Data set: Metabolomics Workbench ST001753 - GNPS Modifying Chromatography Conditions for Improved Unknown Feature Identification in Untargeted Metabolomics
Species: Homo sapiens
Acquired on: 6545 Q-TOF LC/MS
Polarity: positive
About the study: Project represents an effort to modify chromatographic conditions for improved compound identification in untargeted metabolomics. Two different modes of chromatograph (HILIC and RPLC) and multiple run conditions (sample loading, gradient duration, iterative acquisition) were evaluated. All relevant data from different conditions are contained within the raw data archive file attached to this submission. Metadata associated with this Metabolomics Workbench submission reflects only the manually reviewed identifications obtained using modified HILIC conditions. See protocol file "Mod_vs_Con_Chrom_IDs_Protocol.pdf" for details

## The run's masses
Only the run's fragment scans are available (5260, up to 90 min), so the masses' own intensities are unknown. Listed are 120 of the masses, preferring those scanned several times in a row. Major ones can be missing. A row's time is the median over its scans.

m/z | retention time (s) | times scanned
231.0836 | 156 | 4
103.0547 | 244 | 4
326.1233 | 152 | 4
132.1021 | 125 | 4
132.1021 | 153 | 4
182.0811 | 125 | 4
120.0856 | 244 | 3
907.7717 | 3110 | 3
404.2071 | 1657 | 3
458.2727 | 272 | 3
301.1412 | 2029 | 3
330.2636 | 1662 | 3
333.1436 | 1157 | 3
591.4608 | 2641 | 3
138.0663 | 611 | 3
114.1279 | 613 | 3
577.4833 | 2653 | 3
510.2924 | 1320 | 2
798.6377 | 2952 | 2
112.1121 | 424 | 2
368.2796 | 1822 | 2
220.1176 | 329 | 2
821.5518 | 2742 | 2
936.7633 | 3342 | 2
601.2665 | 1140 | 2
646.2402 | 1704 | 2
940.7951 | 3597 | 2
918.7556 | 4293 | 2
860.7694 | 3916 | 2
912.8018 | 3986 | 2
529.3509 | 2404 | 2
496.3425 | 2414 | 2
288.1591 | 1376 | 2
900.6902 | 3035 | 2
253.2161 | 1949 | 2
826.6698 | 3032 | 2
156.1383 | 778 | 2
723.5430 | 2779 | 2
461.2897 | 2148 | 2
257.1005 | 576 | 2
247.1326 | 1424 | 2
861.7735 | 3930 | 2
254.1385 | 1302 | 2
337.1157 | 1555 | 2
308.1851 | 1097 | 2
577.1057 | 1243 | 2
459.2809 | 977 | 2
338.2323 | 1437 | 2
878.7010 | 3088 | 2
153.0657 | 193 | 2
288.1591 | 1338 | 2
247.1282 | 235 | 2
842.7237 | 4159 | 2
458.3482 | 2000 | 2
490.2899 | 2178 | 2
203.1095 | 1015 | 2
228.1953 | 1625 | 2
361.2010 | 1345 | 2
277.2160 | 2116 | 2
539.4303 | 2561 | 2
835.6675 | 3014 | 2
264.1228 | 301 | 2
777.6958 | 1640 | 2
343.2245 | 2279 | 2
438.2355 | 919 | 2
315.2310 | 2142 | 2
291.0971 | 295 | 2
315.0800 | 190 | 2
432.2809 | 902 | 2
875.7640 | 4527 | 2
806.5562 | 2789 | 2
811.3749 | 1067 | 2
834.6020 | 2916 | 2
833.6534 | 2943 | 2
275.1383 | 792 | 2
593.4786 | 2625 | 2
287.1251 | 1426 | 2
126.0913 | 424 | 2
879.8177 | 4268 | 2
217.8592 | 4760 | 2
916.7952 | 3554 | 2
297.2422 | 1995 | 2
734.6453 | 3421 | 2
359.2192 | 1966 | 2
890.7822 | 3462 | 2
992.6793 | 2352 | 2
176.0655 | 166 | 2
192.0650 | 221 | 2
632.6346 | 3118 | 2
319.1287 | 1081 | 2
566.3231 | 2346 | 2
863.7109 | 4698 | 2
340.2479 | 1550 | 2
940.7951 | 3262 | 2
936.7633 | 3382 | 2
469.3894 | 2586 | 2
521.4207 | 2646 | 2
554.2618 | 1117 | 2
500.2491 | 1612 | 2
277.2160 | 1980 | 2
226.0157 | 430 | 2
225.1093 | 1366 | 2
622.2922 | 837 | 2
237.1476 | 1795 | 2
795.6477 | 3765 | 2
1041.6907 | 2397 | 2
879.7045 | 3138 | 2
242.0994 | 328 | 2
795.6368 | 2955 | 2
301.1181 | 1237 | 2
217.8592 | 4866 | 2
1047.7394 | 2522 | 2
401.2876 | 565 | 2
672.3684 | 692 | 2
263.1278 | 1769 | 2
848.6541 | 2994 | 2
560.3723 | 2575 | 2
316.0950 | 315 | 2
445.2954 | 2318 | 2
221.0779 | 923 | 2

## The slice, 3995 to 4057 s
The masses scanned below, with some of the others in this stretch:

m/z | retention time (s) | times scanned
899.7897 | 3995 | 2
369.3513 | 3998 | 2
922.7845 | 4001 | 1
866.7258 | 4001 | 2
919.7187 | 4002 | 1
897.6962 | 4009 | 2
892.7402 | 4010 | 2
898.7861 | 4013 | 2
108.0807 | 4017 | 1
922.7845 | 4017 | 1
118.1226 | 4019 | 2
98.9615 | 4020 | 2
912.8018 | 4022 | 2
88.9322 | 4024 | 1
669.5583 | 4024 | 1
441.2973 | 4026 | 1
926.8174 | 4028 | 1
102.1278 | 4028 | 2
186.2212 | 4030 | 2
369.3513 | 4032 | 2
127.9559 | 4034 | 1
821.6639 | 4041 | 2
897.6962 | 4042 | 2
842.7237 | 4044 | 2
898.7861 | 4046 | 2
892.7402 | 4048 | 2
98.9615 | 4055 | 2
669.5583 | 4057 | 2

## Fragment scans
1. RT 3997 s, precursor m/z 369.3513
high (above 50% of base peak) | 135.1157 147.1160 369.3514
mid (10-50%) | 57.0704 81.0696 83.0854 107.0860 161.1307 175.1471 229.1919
Composition C27H45+; not identified further. (p = 1.00). Likely class: Steroids and steroid derivatives.
Peaks:
57.0704 C4H9+
81.0696 C6H9+
83.0854 C6H11+
107.0860 C8H11+
135.1157 C10H15+
147.1160 C11H15+
175.1471 C13H19+ (loss of C14H26)
369.3514 C27H45+ (precursor)

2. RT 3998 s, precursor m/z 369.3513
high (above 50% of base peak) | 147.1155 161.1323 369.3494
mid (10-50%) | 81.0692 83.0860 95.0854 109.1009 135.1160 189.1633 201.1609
[M+H-2H2O]+ of C27H48O2; a weak lead is 5-beta-cholestan-3-beta,6-beta-diol, CC(C)CCCC(C)C1CCC2C3CC(O)C4CC(O)CCC4(C)C3CCC12C or something close to it. (p = 0.65). Likely class: Steroids and steroid derivatives.
Peaks:
81.0692 C6H9+
83.0860 C6H11+
95.0854 C7H11+
109.1009 C8H13+
135.1160 C10H15+
161.1323 C12H17+
189.1633 C14H21+ (loss of C13H24)
369.3494 C27H45+ (precursor)

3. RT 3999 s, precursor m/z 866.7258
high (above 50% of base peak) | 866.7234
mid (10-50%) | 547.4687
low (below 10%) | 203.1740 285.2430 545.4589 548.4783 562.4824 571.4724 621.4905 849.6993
Composition C55H96NO6+; not identified further. (p = 0.92). Likely class: Glycerolipids.
Peaks:
285.2430 C17H33O3+
545.4589 C38H59NO+•
547.4687 C35H63O4+
548.4783 C35H64O4+•
562.4824 C35H64NO4+
571.4724 C37H63O4+
866.7234 C55H96NO6+ (precursor)

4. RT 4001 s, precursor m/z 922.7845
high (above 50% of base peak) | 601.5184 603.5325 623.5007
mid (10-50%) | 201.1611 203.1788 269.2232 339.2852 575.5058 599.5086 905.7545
Composition C59H104NO6+; not identified further. (p = 1.00). Likely class: Glycerolipids.
Peaks:
203.1788 C15H23+
575.5058 C40H65NO+•
601.5184 C39H69O4+
603.5325 C39H71O4+
623.5007 C41H67O4+
905.7545 C59H101O6+ (loss of NH3)

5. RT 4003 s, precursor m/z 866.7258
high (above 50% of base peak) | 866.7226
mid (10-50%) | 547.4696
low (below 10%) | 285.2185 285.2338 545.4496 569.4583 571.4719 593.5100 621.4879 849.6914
Lipid: TG 52:7 (C55H92O6, [M+NH4]+). Only the total of carbons and double bonds is known.
Peaks:
547.4696 C35H63O4+
571.4719 C37H63O4+
593.5100 C37H69O5+
621.4879 C41H65O4+
849.6914 C55H93O6+ (loss of NH3)
866.7226 C55H96NO6+ (precursor)

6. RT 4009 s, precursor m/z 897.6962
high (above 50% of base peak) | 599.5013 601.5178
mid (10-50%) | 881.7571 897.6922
Best ion formula, uncertain: C57H94NaO6+.

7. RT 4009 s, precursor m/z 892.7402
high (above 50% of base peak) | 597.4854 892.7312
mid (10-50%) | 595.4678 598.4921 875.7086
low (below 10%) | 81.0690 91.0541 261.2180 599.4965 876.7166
[M+NH4]+ of TG 54:8, C57H94O6 (rule-based lipid annotation).
Peaks:
81.0690 C6H9+
91.0541 C7H7+
595.4678 C39H63O4+
597.4854 C39H65O4+
598.4921 C39H66O4+•
875.7086 C57H95O6+ (loss of NH3)
892.7312 C57H98NO6+ (precursor)

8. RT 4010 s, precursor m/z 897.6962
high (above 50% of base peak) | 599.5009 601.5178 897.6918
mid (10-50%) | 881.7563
Comes out with scan 7, and the two masses fit one molecule, C57H94O6, as [M+NH4]+ there and [M+Na]+ here. So this ion is probably C57H94NaO6+.

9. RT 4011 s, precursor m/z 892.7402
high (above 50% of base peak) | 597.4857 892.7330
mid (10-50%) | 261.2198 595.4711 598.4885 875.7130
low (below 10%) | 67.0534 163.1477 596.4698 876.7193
Level 3: TG 54:8 | C57H94O6 | [M+NH4]+.
Peaks:
67.0534 C5H7+
163.1477 C12H19+
261.2198 C18H29O+
595.4711 C39H63O4+
597.4857 C39H65O4+
875.7130 C57H95O6+ (loss of NH3)
892.7330 C57H98NO6+ (precursor)

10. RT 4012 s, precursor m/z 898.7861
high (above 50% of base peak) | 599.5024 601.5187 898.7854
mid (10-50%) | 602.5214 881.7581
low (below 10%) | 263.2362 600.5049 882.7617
Lipid: TG 54:5 (C57H100O6, [M+NH4]+).
Peaks:
263.2362 C18H31O+
599.5024 C39H67O4+
601.5187 C39H69O4+
881.7581 C57H101O6+ (loss of NH3)
898.7854 C57H104NO6+ (precursor)

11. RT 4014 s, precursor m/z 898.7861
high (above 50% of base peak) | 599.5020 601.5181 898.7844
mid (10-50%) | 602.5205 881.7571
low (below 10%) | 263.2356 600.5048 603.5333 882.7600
Level 3: TG 54:5 | C57H100O6 | [M+NH4]+. Only the total of carbons and double bonds is known.
Peaks:
263.2356 C18H31O+
599.5020 C39H67O4+
601.5181 C39H69O4+
603.5333 C39H71O4+
881.7571 C57H101O6+ (loss of NH3)
898.7844 C57H104NO6+ (precursor)

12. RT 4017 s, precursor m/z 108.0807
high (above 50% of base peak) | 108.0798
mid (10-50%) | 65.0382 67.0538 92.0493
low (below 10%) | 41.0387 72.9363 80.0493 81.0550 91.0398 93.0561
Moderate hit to 2,6-Dimethylpyridine, Cc1cccc(C)n1; C7H9N as [M+H]+. The formula is firmer than the structure.
Peaks:
41.0387 C3H5+ (loss of C4H5N)
65.0382 C5H5+ (loss of C2H5N)
67.0538 C5H7+ (loss of C2H3N)
80.0493 C5H6N+ (loss of C2H4)
92.0493 C6H6N+ (loss of CH4)
108.0798 C7H10N+ (precursor)

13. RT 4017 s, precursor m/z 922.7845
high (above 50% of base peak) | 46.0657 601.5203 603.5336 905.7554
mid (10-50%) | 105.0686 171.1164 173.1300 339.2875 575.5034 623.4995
Composition C59H104NO6+; not identified further. (p = 1.00). Likely class: Glycerolipids.
Peaks:
171.1164 C13H15+
339.2875 C21H39O3+
575.5034 C37H67O4+
603.5336 C39H71O4+
623.4995 C41H67O4+
905.7554 C59H101O6+ (loss of NH3)

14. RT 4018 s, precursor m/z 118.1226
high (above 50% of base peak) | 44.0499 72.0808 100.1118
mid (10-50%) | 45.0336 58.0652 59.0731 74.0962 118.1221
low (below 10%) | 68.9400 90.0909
C6H15NO, seen as [M+H]+. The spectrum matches N,N-Diethylethanolamine, CCN(CC)CCO (MSI level 2). Belongs to Organic nitrogen compounds / Organonitrogen compounds.
Peaks:
44.0499 C2H6N+ (loss of C4H10O)
45.0336 C2H5O+ (loss of C4H11N)
58.0652 C3H8N+ (loss of C3H8O)
72.0808 C4H10N+ (loss of C2H6O)
74.0962 C4H12N+ (loss of C2H4O)
100.1118 C6H14N+ (loss of H2O)
118.1221 C6H16NO+ (precursor)

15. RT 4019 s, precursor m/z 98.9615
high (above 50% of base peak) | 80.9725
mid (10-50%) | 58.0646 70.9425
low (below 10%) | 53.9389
Likely inorganic or metal-containing ion. A better scan would help confirm this. (p = 0.78)

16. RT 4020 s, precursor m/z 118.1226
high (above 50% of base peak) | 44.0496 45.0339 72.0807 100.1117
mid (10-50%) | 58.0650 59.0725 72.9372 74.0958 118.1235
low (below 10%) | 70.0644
[M+H]+ of N,N-Diethylethanolamine (C6H15NO); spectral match. CCN(CC)CCO. (Organonitrogen compounds).
Peaks:
44.0496 C2H6N+ (loss of C4H10O)
45.0339 C2H5O+ (loss of C4H11N)
58.0650 C3H8N+ (loss of C3H8O)
70.0644 C4H8N+
72.0807 C4H10N+ (loss of C2H6O)
74.0958 C4H12N+ (loss of C2H4O)
100.1117 C6H14N+ (loss of H2O)
118.1235 C6H16NO+ (precursor)

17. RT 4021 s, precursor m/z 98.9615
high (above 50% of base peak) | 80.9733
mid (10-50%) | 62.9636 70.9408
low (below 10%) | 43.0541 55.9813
Likely inorganic or metal-containing ion. (p = 0.80)

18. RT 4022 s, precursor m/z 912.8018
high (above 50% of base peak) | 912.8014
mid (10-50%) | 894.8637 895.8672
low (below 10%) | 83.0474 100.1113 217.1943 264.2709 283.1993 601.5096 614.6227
Best ion formula, uncertain: C58H106NO6+.

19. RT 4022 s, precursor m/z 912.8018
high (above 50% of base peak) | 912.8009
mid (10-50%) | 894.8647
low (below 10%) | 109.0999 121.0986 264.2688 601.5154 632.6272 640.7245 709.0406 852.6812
Best ion formula, uncertain: C58H106NO6+.

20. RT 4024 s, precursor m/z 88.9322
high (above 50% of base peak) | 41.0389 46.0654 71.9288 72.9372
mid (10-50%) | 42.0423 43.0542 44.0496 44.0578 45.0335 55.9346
Reads as iron adduct ion (FeHO2+). (p = 0.97)

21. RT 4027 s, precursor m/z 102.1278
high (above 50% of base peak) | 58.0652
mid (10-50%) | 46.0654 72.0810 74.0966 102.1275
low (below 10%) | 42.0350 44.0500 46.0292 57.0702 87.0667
[M+H]+ of C6H15N; a weak lead is Triethylamine, CCN(CC)CC or something close to it. (p = 0.50). Likely class: Organonitrogen compounds.
Chance of each structure for C6H15N [M+H]+:
Triethylamine, CCN(CC)CC: 0.47
none of these: 0.53
Peaks:
44.0500 C2H6N+ (loss of C4H10)
46.0654 C2H8N+ (loss of C4H8)
57.0702 C4H9+ (loss of C2H7N)
58.0652 C3H8N+ (loss of C3H8)
72.0810 C4H10N+ (loss of C2H6)
74.0966 C4H12N+ (loss of C2H4)
102.1275 C6H16N+ (precursor)

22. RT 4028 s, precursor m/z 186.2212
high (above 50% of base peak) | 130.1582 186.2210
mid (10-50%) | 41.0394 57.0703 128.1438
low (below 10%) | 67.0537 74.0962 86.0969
Composition C12H28N+; not identified further. (p = 1.00). Likely class: Organonitrogen compounds.
Peaks:
41.0394 C3H5+
57.0703 C4H9+ (loss of C8H19N)
74.0962 C4H12N+ (loss of C8H16)
86.0969 C5H12N+ (loss of C7H16)
128.1438 C8H18N+ (loss of C4H10)
130.1582 C8H20N+ (loss of C4H8)
186.2210 C12H28N+ (precursor)

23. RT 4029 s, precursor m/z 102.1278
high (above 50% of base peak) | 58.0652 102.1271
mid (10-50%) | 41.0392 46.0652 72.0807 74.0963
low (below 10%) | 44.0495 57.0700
[M+H]+ of C6H15N; a weak lead is Triethylamine, CCN(CC)CC or something close to it. (p = 0.50). Likely class: Organonitrogen compounds.
Chance of each structure for C6H15N [M+H]+:
Triethylamine, CCN(CC)CC: 0.47
none of these: 0.53
Peaks:
41.0392 C3H5+
44.0495 C2H6N+ (loss of C4H10)
46.0652 C2H8N+ (loss of C4H8)
57.0700 C4H9+ (loss of C2H7N)
58.0652 C3H8N+ (loss of C3H8)
72.0807 C4H10N+ (loss of C2H6)
74.0963 C4H12N+ (loss of C2H4)
102.1271 C6H16N+ (precursor)

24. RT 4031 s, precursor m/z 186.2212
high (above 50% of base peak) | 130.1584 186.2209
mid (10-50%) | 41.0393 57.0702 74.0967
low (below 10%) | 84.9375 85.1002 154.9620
Composition C12H28N+; not identified further. (p = 1.00). Likely class: Organonitrogen compounds.
Peaks:
41.0393 C3H5+
57.0702 C4H9+ (loss of C8H19N)
74.0967 C4H12N+ (loss of C8H16)
85.1002 C6H13+ (loss of C6H15N)
130.1584 C8H20N+ (loss of C4H8)
186.2209 C12H28N+ (precursor)

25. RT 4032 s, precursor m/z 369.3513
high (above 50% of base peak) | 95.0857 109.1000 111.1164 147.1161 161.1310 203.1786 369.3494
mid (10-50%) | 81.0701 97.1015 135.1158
[M+H-2H2O]+ of C27H48O2; a weak lead is 5-beta-cholestan-3-beta,6-beta-diol, CC(C)CCCC(C)C1CCC2C3CC(O)C4CC(O)CCC4(C)C3CCC12C or something close to it. (p = 0.65). Likely class: Steroids and steroid derivatives.
Peaks:
81.0701 C6H9+
95.0857 C7H11+
97.1015 C7H13+
109.1000 C8H13+
111.1164 C8H15+
135.1158 C10H15+
147.1161 C11H15+
203.1786 C15H23+ (loss of C12H22)
369.3494 C27H45+ (precursor)

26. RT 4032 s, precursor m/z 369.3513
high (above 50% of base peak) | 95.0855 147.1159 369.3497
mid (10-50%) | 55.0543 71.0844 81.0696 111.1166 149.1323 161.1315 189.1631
Composition C27H45+; not identified further. (p = 1.00). Likely class: Steroids and steroid derivatives.
Peaks:
55.0543 C4H7+
71.0844 C5H11+
81.0696 C6H9+
95.0855 C7H11+
111.1166 C8H15+
147.1159 C11H15+
149.1323 C11H17+
161.1315 C12H17+
189.1631 C14H21+ (loss of C13H24)
369.3497 C27H45+ (precursor)

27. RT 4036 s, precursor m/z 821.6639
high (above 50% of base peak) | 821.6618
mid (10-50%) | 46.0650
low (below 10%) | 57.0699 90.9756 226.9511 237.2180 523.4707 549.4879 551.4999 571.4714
Small ions: 57.0699 C4H9+, 46.0650 C2H8N+.

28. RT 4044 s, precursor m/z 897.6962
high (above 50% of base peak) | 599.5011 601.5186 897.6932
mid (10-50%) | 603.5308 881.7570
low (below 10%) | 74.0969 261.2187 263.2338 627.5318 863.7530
Best ion formula, uncertain: C57H94NaO6+.
Peaks:
261.2187 C16H30NaO+
263.2338 C16H32NaO+
601.5186 C39H69O4+
897.6932 C57H94NaO6+ (precursor)

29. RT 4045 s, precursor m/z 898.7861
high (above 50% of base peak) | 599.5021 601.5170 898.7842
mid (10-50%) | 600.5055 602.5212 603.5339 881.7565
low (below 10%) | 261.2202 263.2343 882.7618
Lipid: TG 54:5 (C57H100O6, [M+NH4]+).
Peaks:
261.2202 C18H29O+
599.5021 C39H67O4+
601.5170 C39H69O4+
603.5339 C39H71O4+
881.7565 C57H101O6+ (loss of NH3)
898.7842 C57H104NO6+ (precursor)

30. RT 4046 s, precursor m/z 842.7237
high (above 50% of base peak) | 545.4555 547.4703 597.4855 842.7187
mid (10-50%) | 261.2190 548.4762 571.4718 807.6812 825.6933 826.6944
Lipid: TG 50:5 (C53H92O6, [M+NH4]+). Sum composition; the individual chains are not resolved.
Peaks:
545.4555 C35H61O4+
547.4703 C35H63O4+
571.4718 C37H63O4+
597.4855 C39H65O4+
807.6812 C53H91O5+ (loss of H2O + NH3)
825.6933 C53H93O6+ (loss of NH3)
842.7187 C53H96NO6+ (precursor)

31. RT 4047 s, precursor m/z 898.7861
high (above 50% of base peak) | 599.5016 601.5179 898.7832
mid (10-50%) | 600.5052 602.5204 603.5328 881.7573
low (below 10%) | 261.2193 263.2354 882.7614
[M+NH4]+ of TG 54:5, C57H100O6 (rule-based lipid annotation).
Peaks:
263.2354 C18H31O+
599.5016 C39H67O4+
601.5179 C39H69O4+
603.5328 C39H71O4+
881.7573 C57H101O6+ (loss of NH3)
898.7832 C57H104NO6+ (precursor)

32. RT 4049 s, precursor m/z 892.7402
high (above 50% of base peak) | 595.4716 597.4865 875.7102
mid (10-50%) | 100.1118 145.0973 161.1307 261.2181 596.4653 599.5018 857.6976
Composition C57H98NO6+; not identified further. (p = 0.99). Likely class: Glycerolipids.
Peaks:
595.4716 C39H63O4+
596.4653 C38H62NO4+
597.4865 C39H65O4+
599.5018 C39H67O4+
857.6976 C57H93O5+ (loss of H2O + NH3)
875.7102 C57H95O6+ (loss of NH3)

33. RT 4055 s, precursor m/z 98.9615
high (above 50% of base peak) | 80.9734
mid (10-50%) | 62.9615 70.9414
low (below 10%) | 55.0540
Likely inorganic or metal-containing ion. (p = 0.80)

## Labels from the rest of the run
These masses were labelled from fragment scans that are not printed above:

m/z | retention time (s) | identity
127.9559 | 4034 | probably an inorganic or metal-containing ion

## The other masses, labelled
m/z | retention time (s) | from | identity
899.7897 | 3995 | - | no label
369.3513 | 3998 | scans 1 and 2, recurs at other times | tentatively 5-beta-cholestan-3-beta,6-beta-diol or an isomer, C27H48O2 [M+H-2H2O]+ (perhaps background, or a peak's tail)
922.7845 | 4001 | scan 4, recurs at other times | C59H104NO6+ (perhaps background, or a peak's tail)
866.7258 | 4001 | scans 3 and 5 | TG 52:7, C55H92O6 [M+NH4]+
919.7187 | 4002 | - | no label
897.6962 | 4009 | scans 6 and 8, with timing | probably [M+Na]+ of the molecule that gives 892.7402 (TG 54:8)
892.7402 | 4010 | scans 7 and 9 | TG 54:8, C57H94O6 [M+NH4]+
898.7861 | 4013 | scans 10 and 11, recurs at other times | TG 54:5, C57H100O6 [M+NH4]+ (perhaps background, or a peak's tail)
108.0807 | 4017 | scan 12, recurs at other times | tentatively 2,6-Dimethylpyridine or an isomer, C7H9N [M+H]+, usually a lab contaminant (perhaps background, or a peak's tail)
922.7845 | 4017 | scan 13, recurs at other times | C59H104NO6+ (perhaps background, or a peak's tail)
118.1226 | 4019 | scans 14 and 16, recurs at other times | putatively N,N-Diethylethanolamine, C6H15NO [M+H]+, usually a lab contaminant (perhaps background, or a peak's tail)
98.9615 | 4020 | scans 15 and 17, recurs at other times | probably an inorganic or metal-containing ion (perhaps background, or a peak's tail)
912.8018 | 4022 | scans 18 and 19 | tentatively C58H106NO6+
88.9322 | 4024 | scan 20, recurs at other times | probably an iron adduct ion (perhaps background, or a peak's tail)
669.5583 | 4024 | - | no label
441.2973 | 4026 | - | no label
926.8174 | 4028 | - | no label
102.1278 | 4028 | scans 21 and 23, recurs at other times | tentatively Triethylamine or an isomer, C6H15N [M+H]+, usually a lab contaminant (perhaps background, or a peak's tail)
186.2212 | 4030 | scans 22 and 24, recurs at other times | C12H28N+ (perhaps background, or a peak's tail)
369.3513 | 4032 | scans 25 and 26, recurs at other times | tentatively 5-beta-cholestan-3-beta,6-beta-diol or an isomer, C27H48O2 [M+H-2H2O]+ (perhaps background, or a peak's tail)
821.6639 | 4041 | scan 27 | no label
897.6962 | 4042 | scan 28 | tentatively C57H94NaO6+
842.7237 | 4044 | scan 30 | TG 50:5, C53H92O6 [M+NH4]+
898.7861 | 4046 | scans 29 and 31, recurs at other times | TG 54:5, C57H100O6 [M+NH4]+ (perhaps background, or a peak's tail)
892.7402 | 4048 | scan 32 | C57H98NO6+
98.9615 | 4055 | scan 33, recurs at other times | probably an inorganic or metal-containing ion (perhaps background, or a peak's tail)
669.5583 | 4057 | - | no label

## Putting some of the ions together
- At 4010 s, 2 masses probably come from one molecule, TG 54:8 (C57H94O6): 892.7402 [M+NH4]+ and 897.6962 [M+Na]+.